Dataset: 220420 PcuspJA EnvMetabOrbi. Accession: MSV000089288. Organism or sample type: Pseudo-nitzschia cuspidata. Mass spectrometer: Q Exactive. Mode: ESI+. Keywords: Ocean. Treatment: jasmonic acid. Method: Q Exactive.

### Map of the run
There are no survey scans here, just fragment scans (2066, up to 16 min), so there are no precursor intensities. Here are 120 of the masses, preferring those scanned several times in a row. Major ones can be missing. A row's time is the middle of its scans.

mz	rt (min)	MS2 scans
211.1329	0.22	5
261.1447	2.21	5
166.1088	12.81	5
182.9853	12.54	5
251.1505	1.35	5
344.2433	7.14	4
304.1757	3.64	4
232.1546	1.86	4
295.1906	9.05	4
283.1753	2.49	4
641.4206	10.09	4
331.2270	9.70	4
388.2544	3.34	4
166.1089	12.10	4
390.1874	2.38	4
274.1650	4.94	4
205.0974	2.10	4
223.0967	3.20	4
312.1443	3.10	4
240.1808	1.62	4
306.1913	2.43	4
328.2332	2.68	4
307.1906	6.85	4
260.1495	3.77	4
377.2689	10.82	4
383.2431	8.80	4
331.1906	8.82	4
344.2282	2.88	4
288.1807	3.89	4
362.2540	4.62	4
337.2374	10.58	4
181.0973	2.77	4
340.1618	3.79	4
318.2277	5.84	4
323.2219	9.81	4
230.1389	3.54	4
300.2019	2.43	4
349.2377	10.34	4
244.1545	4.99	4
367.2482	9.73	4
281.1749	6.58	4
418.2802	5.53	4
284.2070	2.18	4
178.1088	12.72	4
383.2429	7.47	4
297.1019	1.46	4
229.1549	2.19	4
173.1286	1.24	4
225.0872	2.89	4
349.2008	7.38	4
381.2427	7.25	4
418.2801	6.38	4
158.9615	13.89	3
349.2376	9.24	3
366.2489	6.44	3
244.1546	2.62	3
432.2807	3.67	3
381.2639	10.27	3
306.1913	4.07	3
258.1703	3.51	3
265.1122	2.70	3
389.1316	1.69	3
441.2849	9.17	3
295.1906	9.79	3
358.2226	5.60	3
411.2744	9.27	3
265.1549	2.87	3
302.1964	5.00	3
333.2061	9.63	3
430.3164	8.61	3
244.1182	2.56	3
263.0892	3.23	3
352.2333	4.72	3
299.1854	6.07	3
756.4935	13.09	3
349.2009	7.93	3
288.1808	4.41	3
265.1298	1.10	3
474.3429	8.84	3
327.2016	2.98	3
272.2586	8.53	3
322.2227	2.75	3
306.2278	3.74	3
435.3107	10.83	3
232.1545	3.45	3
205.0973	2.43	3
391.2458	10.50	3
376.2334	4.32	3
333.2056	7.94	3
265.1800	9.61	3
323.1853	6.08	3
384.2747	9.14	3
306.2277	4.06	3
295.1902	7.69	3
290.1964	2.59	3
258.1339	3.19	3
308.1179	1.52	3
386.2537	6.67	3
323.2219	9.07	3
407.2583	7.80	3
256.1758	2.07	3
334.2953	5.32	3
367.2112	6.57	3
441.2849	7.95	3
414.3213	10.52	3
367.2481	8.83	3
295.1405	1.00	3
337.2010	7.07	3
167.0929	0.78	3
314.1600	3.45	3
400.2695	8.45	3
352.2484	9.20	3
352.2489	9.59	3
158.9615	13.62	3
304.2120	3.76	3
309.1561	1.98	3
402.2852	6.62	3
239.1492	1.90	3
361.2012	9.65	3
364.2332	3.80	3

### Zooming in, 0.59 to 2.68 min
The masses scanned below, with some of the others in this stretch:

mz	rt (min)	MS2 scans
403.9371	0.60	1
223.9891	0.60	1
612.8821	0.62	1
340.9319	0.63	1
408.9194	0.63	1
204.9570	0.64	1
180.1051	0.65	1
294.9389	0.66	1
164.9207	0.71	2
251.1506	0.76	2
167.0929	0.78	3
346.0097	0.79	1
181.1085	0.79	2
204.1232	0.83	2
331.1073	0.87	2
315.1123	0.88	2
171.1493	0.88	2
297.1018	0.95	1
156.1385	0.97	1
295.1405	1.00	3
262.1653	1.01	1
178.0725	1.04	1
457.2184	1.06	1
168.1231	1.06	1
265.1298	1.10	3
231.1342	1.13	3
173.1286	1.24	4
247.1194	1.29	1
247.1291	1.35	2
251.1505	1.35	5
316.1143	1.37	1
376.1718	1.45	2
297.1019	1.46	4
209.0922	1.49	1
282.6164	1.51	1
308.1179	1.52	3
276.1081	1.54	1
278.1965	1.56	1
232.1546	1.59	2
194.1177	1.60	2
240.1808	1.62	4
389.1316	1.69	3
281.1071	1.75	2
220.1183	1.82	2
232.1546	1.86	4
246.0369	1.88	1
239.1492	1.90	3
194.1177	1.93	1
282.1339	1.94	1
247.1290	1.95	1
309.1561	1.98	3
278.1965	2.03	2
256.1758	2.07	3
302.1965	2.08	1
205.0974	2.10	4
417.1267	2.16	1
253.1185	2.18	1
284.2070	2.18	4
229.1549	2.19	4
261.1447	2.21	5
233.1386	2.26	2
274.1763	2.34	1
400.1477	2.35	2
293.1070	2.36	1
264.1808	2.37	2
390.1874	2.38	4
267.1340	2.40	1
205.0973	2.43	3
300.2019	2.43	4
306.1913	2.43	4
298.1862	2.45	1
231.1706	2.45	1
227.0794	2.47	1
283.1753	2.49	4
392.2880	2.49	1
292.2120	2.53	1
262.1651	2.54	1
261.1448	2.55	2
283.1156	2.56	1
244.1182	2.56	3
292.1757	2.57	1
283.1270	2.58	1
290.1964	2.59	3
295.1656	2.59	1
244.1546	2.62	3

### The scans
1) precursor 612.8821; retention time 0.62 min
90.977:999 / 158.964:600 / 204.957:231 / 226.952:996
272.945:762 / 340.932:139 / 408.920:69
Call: Reads as inorganic or metal-containing ion.

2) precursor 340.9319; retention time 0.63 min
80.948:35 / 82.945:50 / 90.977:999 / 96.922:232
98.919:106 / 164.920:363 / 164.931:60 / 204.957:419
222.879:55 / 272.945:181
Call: Reads as inorganic or metal-containing ion.

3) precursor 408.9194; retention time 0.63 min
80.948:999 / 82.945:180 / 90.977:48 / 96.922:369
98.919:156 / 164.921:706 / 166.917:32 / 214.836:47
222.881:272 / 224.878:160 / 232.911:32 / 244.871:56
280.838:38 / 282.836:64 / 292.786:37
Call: Reads as inorganic or metal-containing ion.

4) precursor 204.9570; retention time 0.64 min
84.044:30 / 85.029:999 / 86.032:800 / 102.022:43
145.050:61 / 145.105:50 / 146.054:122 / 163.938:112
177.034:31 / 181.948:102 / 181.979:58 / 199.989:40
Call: No annotation.

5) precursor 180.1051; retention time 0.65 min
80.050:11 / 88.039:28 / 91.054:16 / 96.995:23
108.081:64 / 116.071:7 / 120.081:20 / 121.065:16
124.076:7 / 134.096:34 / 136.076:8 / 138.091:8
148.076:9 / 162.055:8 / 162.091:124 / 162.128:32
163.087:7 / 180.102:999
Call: Unknown.

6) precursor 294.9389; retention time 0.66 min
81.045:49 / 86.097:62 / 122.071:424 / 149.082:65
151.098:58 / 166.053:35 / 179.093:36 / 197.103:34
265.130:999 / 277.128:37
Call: By mass alone: 86.097 C5H12N+.

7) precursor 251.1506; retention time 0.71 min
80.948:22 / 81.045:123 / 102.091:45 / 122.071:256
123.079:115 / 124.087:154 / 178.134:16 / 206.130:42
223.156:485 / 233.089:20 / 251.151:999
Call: C12H19N4O2+; most likely C12H18N4O2 as [M+H]+. No structure assigned. Class: Diazines.
Candidates for C12H18N4O2 [M+H]+, with the chance of each:
- CC(=CCCO)N(C=O)Cc1cnc(C)nc1N (0.19)
- CCC(=O)C(C)N(C=O)Cc1cnc(C)nc1N (in silico) (0.09)
- other (0.72)
Annotated peaks:
- 81.045 C4H5N2+
- 102.091 C5H12NO+
- 122.071 C6H8N3+
- 124.087 C6H10N3+
- 206.130 C11H16N3O+
- 223.156 C11H19N4O+
- 251.151 C12H19N4O2+ precursor

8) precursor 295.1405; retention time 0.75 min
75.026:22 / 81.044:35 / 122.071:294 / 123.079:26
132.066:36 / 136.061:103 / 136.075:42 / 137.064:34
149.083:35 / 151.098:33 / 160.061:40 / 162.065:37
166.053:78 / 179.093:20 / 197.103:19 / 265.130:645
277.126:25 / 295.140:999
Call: Ion formula probably C13H19N4O4+.
Annotated peaks:
- 81.044 C4H5N2+
- 122.071 C6H8N3+
- 132.066 C5H10NO3+
- 136.061 C4H10NO4+
- 149.083 C7H9N4+
- 151.098 C7H11N4+
- 160.061 C6H10NO4+
- 162.065 C8H8N3O+
- 166.053 C11H6N2+•
- 265.130 C12H17N4O3+
- 295.140 C13H19N4O4+ precursor

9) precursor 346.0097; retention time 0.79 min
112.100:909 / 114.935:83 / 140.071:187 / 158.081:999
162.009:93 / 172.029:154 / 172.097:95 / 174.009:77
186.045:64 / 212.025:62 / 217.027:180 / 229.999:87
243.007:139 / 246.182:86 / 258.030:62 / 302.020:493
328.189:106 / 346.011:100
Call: Mass differences fit CO2 to 302.020. By mass alone: 140.071 C7H10NO2+.

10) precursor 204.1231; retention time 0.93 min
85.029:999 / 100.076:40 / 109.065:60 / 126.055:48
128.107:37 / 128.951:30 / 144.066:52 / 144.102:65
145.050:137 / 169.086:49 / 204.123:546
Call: Ion formula C9H18NO4+; adduct and structure open.
Annotated peaks:
- 85.029 C4H5O2+
- 100.076 C5H10NO+
- 109.065 C7H9O+
- 126.055 C6H8NO2+
- 144.066 C6H10NO3+
- 144.102 C7H14NO2+
- 145.050 C6H9O4+
- 169.086 C9H13O3+
- 204.123 C9H18NO4+ precursor

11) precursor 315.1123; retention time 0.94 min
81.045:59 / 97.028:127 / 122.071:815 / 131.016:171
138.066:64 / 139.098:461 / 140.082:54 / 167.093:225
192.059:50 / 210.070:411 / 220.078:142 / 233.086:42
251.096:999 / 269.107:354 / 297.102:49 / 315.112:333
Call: Ion formula probably C12H19N4O4S+.
Candidates for C12H18N4O4S [M+H]+, with the chance of each:
- CC(=C(CCO)S(=O)O)N(C=O)Cc1cnc(C)nc1N (0.12)
- other (0.88)
Annotated peaks:
- 81.045 C4H5N2+
- 97.028 C5H5O2+
- 122.071 C6H8N3+
- 131.016 C5H7O2S+
- 138.066 C6H8N3O+
- 139.098 C6H11N4+
- 140.082 C6H10N3O+
- 167.093 C7H11N4O+
- 192.059 C9H10N3S+
- 210.070 C9H12N3OS+
- 220.078 C10H12N4S+•
- 233.086 C11H13N4S+
- 251.096 C11H15N4OS+
- 269.107 C11H17N4O2S+
- 297.102 C12H17N4O3S+
- 315.112 C12H19N4O4S+ precursor

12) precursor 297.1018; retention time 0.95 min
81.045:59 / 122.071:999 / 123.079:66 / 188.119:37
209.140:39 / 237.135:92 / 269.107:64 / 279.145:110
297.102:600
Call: Ranked ion formulas (unconfirmed): C12H17N4O3S+, score 0.82. The first would be C12H16N4O3S as [M+H]+. Assuming C12H17N4O3S+: assigned product ions: 269.107 C11H17N4O2S+, 237.135 C11H17N4O2+, 122.071 C6H8N3+, 81.045 C4H5N2+.

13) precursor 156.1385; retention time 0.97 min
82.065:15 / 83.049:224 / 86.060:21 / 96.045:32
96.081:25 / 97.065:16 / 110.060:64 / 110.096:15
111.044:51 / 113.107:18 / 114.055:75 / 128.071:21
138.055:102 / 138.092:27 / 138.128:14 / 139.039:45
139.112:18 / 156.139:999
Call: C9H18NO+; most likely C9H17NO as [M+H]+. No structure assigned.

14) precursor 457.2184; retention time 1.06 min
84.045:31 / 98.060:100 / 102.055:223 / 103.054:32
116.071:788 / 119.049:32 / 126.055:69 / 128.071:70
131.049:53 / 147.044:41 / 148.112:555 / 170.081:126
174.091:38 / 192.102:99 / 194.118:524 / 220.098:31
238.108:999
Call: Ranked ion formulas (unconfirmed): C21H33N2O9+, score 0.73. Assuming C21H33N2O9+: fragment formulas: 238.108 C12H16NO4+, 194.118 C11H16NO2+, 192.102 C11H14NO2+, 170.081 C8H12NO3+, 148.112 C10H14N+, 147.044 C9H7O2+, 131.049 C9H7O+, 128.071 C6H10NO2+, 126.055 C6H8NO2+, 116.071 C5H10NO2+, 102.055 C4H8NO2+, 98.060 C5H8NO+.

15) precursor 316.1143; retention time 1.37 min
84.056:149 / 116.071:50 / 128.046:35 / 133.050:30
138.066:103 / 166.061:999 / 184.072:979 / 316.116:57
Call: Mass differences fit C5H8O4 to 184.072. Ranked ion formulas (unconfirmed): C12H18N3O7+, score 0.83. The first would be C12H17N3O7 as [M+H]+. Assuming C12H18N3O7+: assigned ions: 184.072 C7H10N3O3+, 166.061 C7H8N3O2+, 138.066 C6H8N3O+, 116.071 C5H10NO2+, 84.056 C3H6N3+.

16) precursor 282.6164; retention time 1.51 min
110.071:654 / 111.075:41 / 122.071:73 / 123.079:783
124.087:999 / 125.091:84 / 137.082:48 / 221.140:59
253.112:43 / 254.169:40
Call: No annotation.

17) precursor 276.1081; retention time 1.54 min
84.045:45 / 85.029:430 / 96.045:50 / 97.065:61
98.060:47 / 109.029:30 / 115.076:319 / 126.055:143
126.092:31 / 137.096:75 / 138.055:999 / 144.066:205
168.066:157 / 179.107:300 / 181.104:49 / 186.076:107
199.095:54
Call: [M+H-H2O]+ of C11H19NO8; best candidate, uncertain: N-Acetylmuramic Acid, CC(=O)NC1C(O)OC(CO)C(O)C1OC(C)C(=O)O. Class: Organooxygen compounds.
Candidates, with the chance of each:
- N-Acetylmuramic Acid, CC(=O)NC1C(O)OC(CO)C(O)C1OC(C)C(=O)O as [M+H-H2O]+ (0.61)
- CC(=O)N(C(=O)C(C)O)C1C(O)OC(CO)C(O)C1O as [M+H-H2O]+ (in silico) (0.05)
- C=CC(=O)N(C(C)=O)C1C(O)OC(CO)C(O)C1O as [M+H]+ (0.03)
- other (0.31)
Annotated peaks:
- 84.045 C4H6NO+
- 85.029 C4H5O2+
- 96.045 C5H6NO+
- 97.065 C6H9O+
- 98.060 C5H8NO+
- 115.076 C6H11O2+
- 126.055 C6H8NO2+
- 138.055 C7H8NO2+
- 144.066 C6H10NO3+
- 168.066 C8H10NO3+
- 186.076 C8H12NO4+

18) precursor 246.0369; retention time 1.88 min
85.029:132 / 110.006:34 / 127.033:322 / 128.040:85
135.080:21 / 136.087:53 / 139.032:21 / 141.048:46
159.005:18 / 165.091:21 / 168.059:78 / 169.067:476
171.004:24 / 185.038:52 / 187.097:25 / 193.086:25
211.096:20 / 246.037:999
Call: By mass alone: 85.029 C4H5O2+. Ranked ion formulas (unconfirmed): C8H12N3O2S2+, score 0.41.

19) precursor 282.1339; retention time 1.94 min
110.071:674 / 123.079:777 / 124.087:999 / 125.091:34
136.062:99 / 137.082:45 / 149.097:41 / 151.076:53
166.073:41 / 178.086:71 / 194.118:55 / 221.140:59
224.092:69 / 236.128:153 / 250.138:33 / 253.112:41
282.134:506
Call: C14H20NO5+; most likely C14H19NO5 as [M+H]+. No structure assigned.

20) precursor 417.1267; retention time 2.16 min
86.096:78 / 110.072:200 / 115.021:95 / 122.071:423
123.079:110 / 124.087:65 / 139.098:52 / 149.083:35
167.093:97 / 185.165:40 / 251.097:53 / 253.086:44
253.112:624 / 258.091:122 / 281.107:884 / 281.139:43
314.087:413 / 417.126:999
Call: By mass alone: 167.093 C7H11N4O+, 139.098 C6H11N4+, 124.087 C6H10N3+, 122.071 C6H8N3+, 110.072 C5H8N3+, 86.096 C5H12N+. Often a marker: 110.072 (histidine immonium); isomers are possible. Ranked ion formulas (unconfirmed): C16H25N4O5S2+, score 0.15.

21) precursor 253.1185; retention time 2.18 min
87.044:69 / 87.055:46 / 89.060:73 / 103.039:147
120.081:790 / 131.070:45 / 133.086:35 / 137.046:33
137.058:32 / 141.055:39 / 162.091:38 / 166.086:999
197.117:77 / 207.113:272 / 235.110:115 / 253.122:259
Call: [M+H]+ of C12H16N2O4; probably Ser-phe, NC(CO)C(=O)NC(Cc1ccccc1)C(=O)O or a near isomer. Class: Carboxylic acids and derivatives.
Annotated peaks:
- 87.044 C4H7O2+
- 87.055 C3H7N2O+
- 89.060 C4H9O2+
- 103.039 C4H7O3+
- 120.081 C8H10N+
- 131.070 C6H11O3+
- 166.086 C9H12NO2+
- 197.117 C11H17O3+
- 207.113 C11H15N2O2+

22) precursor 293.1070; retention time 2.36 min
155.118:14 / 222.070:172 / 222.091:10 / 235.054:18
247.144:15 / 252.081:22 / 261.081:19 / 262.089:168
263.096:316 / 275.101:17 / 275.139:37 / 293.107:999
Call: Mass differences fit CH2O to 263.096. Ranked ion formulas (unconfirmed): C13H17N4O2S+, score 0.73. The first would be C13H16N4O2S as [M+H]+. Assuming C13H17N4O2S+: assigned ions: 263.096 C12H15N4OS+, 261.081 C12H13N4OS+, 252.081 C11H14N3O2S+, 235.054 C11H11N2O2S+, 222.070 C10H12N3OS+.

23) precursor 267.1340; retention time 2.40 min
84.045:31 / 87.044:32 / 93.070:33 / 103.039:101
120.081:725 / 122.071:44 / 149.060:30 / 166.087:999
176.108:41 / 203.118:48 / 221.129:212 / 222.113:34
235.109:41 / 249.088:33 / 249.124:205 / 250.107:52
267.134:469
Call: [M+H]+ of C13H18N2O4; probably H-Thr-Phe-OH, CC(O)C(N)C(=O)NC(Cc1ccccc1)C(=O)O or a near isomer. Class: Carboxylic acids and derivatives.
Annotated peaks:
- 103.039 C4H7O3+
- 120.081 C8H10N+
- 166.087 C9H12NO2+
- 176.108 C11H14NO+
- 203.118 C12H15N2O+
- 221.129 C12H17N2O2+
- 235.109 C12H15N2O3+
- 249.124 C13H17N2O3+
- 250.107 C13H16NO4+
- 267.134 C13H19N2O4+ precursor

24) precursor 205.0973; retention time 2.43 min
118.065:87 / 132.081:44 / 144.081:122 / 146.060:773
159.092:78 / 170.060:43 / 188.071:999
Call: Putatively Tryptophan (C11H12N2O2, [M+H]+): NC(Cc1c[nH]c2ccccc12)C(=O)O Ambiguous: O=C(O)CNCc1c[nH]c2ccccc12 fits too. (Indoles and derivatives).
Annotated peaks:
- 118.065 C8H8N+
- 132.081 C9H10N+
- 144.081 C10H10N+
- 146.060 C9H8NO+
- 159.092 C10H11N2+
- 170.060 C11H8NO+
- 188.071 C11H10NO2+

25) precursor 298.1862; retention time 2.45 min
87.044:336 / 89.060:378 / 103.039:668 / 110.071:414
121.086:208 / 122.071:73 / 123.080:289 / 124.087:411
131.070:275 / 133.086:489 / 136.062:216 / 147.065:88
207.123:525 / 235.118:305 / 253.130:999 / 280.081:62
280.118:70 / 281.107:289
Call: Ion formula C12H28NO7+; adduct and structure open.
Candidates for C12H24O7 [M+NH4]+, with the chance of each:
- CCOC(=O)COCCOCCOCCOCCO (0.10)
- other (0.90)
Annotated peaks:
- 87.044 C4H7O2+
- 89.060 C4H9O2+
- 103.039 C4H7O3+
- 131.070 C6H11O3+
- 147.065 C6H11O4+
- 207.123 C9H19O5+
- 235.118 C10H19O6+

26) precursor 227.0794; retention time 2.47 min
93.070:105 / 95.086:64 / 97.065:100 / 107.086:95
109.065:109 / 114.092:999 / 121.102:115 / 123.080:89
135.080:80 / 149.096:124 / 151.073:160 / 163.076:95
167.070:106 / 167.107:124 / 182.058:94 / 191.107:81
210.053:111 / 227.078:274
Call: Elutes with scan 24, and the two masses fit one molecule, C11H12N2O2, as [M+H]+ there and [M+Na]+ here. So this ion is probably C11H12N2NaO2+.

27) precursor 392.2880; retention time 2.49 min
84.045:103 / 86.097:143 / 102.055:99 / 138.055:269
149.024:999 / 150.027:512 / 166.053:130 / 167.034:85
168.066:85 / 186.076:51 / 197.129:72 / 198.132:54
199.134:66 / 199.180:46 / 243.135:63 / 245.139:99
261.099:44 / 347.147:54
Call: By mass alone: 168.066 C8H10NO3+, 138.055 C7H8NO2+, 102.055 C4H8NO2+, 86.097 C5H12N+, 84.045 C4H6NO+.

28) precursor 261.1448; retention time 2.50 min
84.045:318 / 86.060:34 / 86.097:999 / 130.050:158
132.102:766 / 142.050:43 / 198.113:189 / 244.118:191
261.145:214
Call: Neutral formula C11H20N2O5 ([M+H]+); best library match gamma-Glutamylleucine, SMILES CC(C)CC(NC(=O)CCC(N)C(=O)O)C(=O)O. Isomers are not excluded.
Annotated peaks:
- 84.045 C4H6NO+
- 86.060 C4H8NO+
- 86.097 C5H12N+
- 130.050 C5H8NO3+
- 132.102 C6H14NO2+
- 142.050 C6H8NO3+
- 198.113 C10H16NO3+
- 244.118 C11H18NO5+
- 261.145 C11H21N2O5+ precursor

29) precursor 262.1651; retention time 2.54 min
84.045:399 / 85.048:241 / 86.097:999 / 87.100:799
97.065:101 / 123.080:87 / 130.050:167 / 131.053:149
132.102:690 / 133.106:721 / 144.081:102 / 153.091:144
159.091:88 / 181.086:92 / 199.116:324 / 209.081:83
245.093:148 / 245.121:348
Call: C12H24NO5+; most likely C12H23NO5 as [M+H]+. No structure assigned.

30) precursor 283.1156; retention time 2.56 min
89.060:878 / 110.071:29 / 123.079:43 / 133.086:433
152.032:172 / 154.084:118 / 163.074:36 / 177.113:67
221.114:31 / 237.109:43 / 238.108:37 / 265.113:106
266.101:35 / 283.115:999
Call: C12H20NaO6+; most likely C12H20O6 as [M+Na]+. No structure assigned. A better scan would help confirm this.
Annotated peaks:
- 89.060 C4H9O2+
- 163.074 C8H12NaO2+
- 177.113 C8H17O4+
- 283.115 C12H20NaO6+ precursor

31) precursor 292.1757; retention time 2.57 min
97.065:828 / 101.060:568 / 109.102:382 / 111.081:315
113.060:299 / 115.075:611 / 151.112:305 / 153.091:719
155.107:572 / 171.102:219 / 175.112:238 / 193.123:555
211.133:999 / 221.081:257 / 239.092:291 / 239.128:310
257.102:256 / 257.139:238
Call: Ion formula probably C13H26NO6+.
Annotated peaks:
- 97.065 C6H9O+
- 101.060 C5H9O2+
- 109.102 C8H13+
- 111.081 C7H11O+
- 113.060 C6H9O2+
- 115.075 C6H11O2+
- 151.112 C10H15O+
- 153.091 C9H13O2+
- 155.107 C9H15O2+
- 171.102 C9H15O3+
- 175.112 C12H15O+
- 193.123 C12H17O2+
- 211.133 C12H19O3+
- 239.128 C13H19O4+
- 257.139 C13H21O5+

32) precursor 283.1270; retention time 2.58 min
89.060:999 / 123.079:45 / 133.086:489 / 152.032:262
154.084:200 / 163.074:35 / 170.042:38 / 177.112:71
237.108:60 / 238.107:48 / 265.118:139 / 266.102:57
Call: Elutes with scan 28, and the two masses fit one molecule, C11H20N2O5, as [M+H]+ there and [M+Na]+ here. Tentatively gamma-Glutamylleucine, CC(C)CC(NC(=O)CCC(N)C(=O)O)C(=O)O or a related isomer (C11H20N2O5, [M+Na]+). Class: Carboxylic acids and derivatives.
Candidates for C11H20N2O5 [M+Na]+, with the chance of each:
- gamma-Glutamylleucine, CC(C)CC(NC(=O)CCC(N)C(=O)O)C(=O)O (0.19)
- 2-[[(4S)-4-amino-4-carboxybutanoyl]amino]hexanoic acid, CCCCC(NC(=O)CCC(N)C(=O)O)C(=O)O (0.05)
- gamma-Glu-Ile, CCC(C)C(NC(=O)CCC(N)C(=O)O)C(=O)O (0.03)
- other (0.73)
Annotated peaks:
- 89.060 C4H9O2+
- 152.032 C5H7NNaO3+
- 154.084 C6H13NNaO2+
- 177.112 C8H17O4+

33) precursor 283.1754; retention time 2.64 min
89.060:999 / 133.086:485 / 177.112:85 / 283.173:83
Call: Level 2: Hexaethylene glycol | C12H26O7 | [M+H]+ | OCCOCCOCCOCCOCCOCCO. Class: Organic oxygen compounds > Organooxygen compounds.
Annotated peaks:
- 89.060 C4H9O2+ (*CCOCCO)
- 177.112 C8H17O4+ (*CCOCCOCCOCCO)
- 283.173 C12H27O7+ precursor

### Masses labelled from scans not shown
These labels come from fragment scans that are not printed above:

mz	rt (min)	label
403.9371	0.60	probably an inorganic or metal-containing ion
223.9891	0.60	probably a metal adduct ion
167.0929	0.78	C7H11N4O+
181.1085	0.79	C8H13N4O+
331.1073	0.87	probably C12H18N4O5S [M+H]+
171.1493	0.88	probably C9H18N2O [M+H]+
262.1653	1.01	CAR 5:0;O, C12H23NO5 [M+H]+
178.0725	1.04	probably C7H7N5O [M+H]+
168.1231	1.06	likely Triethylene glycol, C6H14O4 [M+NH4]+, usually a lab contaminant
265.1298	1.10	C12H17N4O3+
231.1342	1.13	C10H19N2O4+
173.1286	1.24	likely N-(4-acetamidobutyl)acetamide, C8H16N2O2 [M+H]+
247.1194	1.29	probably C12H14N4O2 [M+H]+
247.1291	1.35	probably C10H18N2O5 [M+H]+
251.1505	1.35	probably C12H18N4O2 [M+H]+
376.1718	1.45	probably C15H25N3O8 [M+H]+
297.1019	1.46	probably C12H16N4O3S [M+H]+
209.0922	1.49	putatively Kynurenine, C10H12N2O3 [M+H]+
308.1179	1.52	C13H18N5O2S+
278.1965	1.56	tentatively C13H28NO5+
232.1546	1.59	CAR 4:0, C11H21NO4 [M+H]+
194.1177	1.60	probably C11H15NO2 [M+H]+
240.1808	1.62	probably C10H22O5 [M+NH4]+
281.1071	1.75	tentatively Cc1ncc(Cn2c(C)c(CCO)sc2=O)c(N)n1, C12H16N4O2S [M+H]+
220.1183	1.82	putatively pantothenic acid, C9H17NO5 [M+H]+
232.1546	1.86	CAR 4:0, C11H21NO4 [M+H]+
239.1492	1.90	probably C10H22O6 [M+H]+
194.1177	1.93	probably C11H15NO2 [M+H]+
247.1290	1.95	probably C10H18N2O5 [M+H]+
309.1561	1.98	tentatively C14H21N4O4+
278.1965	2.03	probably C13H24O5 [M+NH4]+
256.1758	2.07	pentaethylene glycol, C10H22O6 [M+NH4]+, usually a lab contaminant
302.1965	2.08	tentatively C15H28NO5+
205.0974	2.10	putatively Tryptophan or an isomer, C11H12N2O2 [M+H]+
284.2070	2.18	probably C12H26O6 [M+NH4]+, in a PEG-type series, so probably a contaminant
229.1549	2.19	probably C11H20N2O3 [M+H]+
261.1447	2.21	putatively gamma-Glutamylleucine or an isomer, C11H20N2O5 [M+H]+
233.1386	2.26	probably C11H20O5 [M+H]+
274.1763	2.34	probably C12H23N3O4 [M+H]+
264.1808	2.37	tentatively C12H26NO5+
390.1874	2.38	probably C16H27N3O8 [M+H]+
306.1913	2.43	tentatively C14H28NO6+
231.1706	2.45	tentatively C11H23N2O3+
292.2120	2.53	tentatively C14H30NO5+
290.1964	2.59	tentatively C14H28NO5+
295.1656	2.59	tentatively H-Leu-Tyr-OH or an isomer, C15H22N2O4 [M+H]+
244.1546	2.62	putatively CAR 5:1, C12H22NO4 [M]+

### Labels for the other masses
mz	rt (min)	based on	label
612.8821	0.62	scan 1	probably an inorganic or metal-containing ion
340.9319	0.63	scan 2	probably an inorganic or metal-containing ion
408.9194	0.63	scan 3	probably an inorganic or metal-containing ion
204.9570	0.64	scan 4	unknown
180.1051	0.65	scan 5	unknown
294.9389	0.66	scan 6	unknown
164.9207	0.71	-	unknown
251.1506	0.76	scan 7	probably C12H18N4O2 [M+H]+
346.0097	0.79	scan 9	unknown
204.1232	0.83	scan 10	C9H18NO4+
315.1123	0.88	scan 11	tentatively C12H19N4O4S+
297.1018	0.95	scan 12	unknown
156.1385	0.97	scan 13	probably C9H17NO [M+H]+
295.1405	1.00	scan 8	tentatively C13H19N4O4+
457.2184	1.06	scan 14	unknown
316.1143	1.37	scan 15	unknown
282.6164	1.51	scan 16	unknown
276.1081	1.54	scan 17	tentatively N-Acetylmuramic Acid, C11H19NO8 [M+H-H2O]+
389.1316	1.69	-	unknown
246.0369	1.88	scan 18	unknown
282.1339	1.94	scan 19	probably C14H19NO5 [M+H]+
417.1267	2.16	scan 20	unknown
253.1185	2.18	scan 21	likely Ser-phe or an isomer, C12H16N2O4 [M+H]+
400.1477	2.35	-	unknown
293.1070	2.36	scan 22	unknown
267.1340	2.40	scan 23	likely H-Thr-Phe-OH or an isomer, C13H18N2O4 [M+H]+
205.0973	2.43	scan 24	putatively Tryptophan or an isomer, C11H12N2O2 [M+H]+
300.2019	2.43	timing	probably [M+NH4]+ of the molecule that gives 283.1753 (putatively Hexaethylene glycol), usually a lab contaminant
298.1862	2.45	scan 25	C12H28NO7+
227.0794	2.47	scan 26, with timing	probably [M+Na]+ of the molecule that gives 205.0973 (putatively Tryptophan or an isomer)
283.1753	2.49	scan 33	putatively Hexaethylene glycol, C12H26O7 [M+H]+, usually a lab contaminant
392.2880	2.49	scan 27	unknown
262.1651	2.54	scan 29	probably C12H23NO5 [M+H]+
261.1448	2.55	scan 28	putatively gamma-Glutamylleucine or an isomer, C11H20N2O5 [M+H]+
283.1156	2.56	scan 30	probably C12H20O6 [M+Na]+
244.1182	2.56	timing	probably [M+H-NH3]+ of the molecule that gives 261.1448 (putatively gamma-Glutamylleucine or an isomer)
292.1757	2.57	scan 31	tentatively C13H26NO6+
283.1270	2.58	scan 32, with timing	probably [M+Na]+ of the molecule that gives 261.1448 (putatively gamma-Glutamylleucine or an isomer)

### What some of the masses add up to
- At 2.43 min, 2 masses probably come from one molecule, putatively Tryptophan or an isomer (C11H12N2O2): 205.0973 [M+H]+ and 227.0794 [M+Na]+.
- At 2.49 min, 2 masses probably come from one molecule, putatively Hexaethylene glycol (C12H26O7), usually a lab contaminant: 283.1753 [M+H]+ and 300.2019 [M+NH4]+.
- At 2.55 min, 3 masses probably come from one molecule, putatively gamma-Glutamylleucine or an isomer (C11H20N2O5): 261.1448 [M+H]+, 283.1270 [M+Na]+ and 244.1182 [M+H-NH3]+.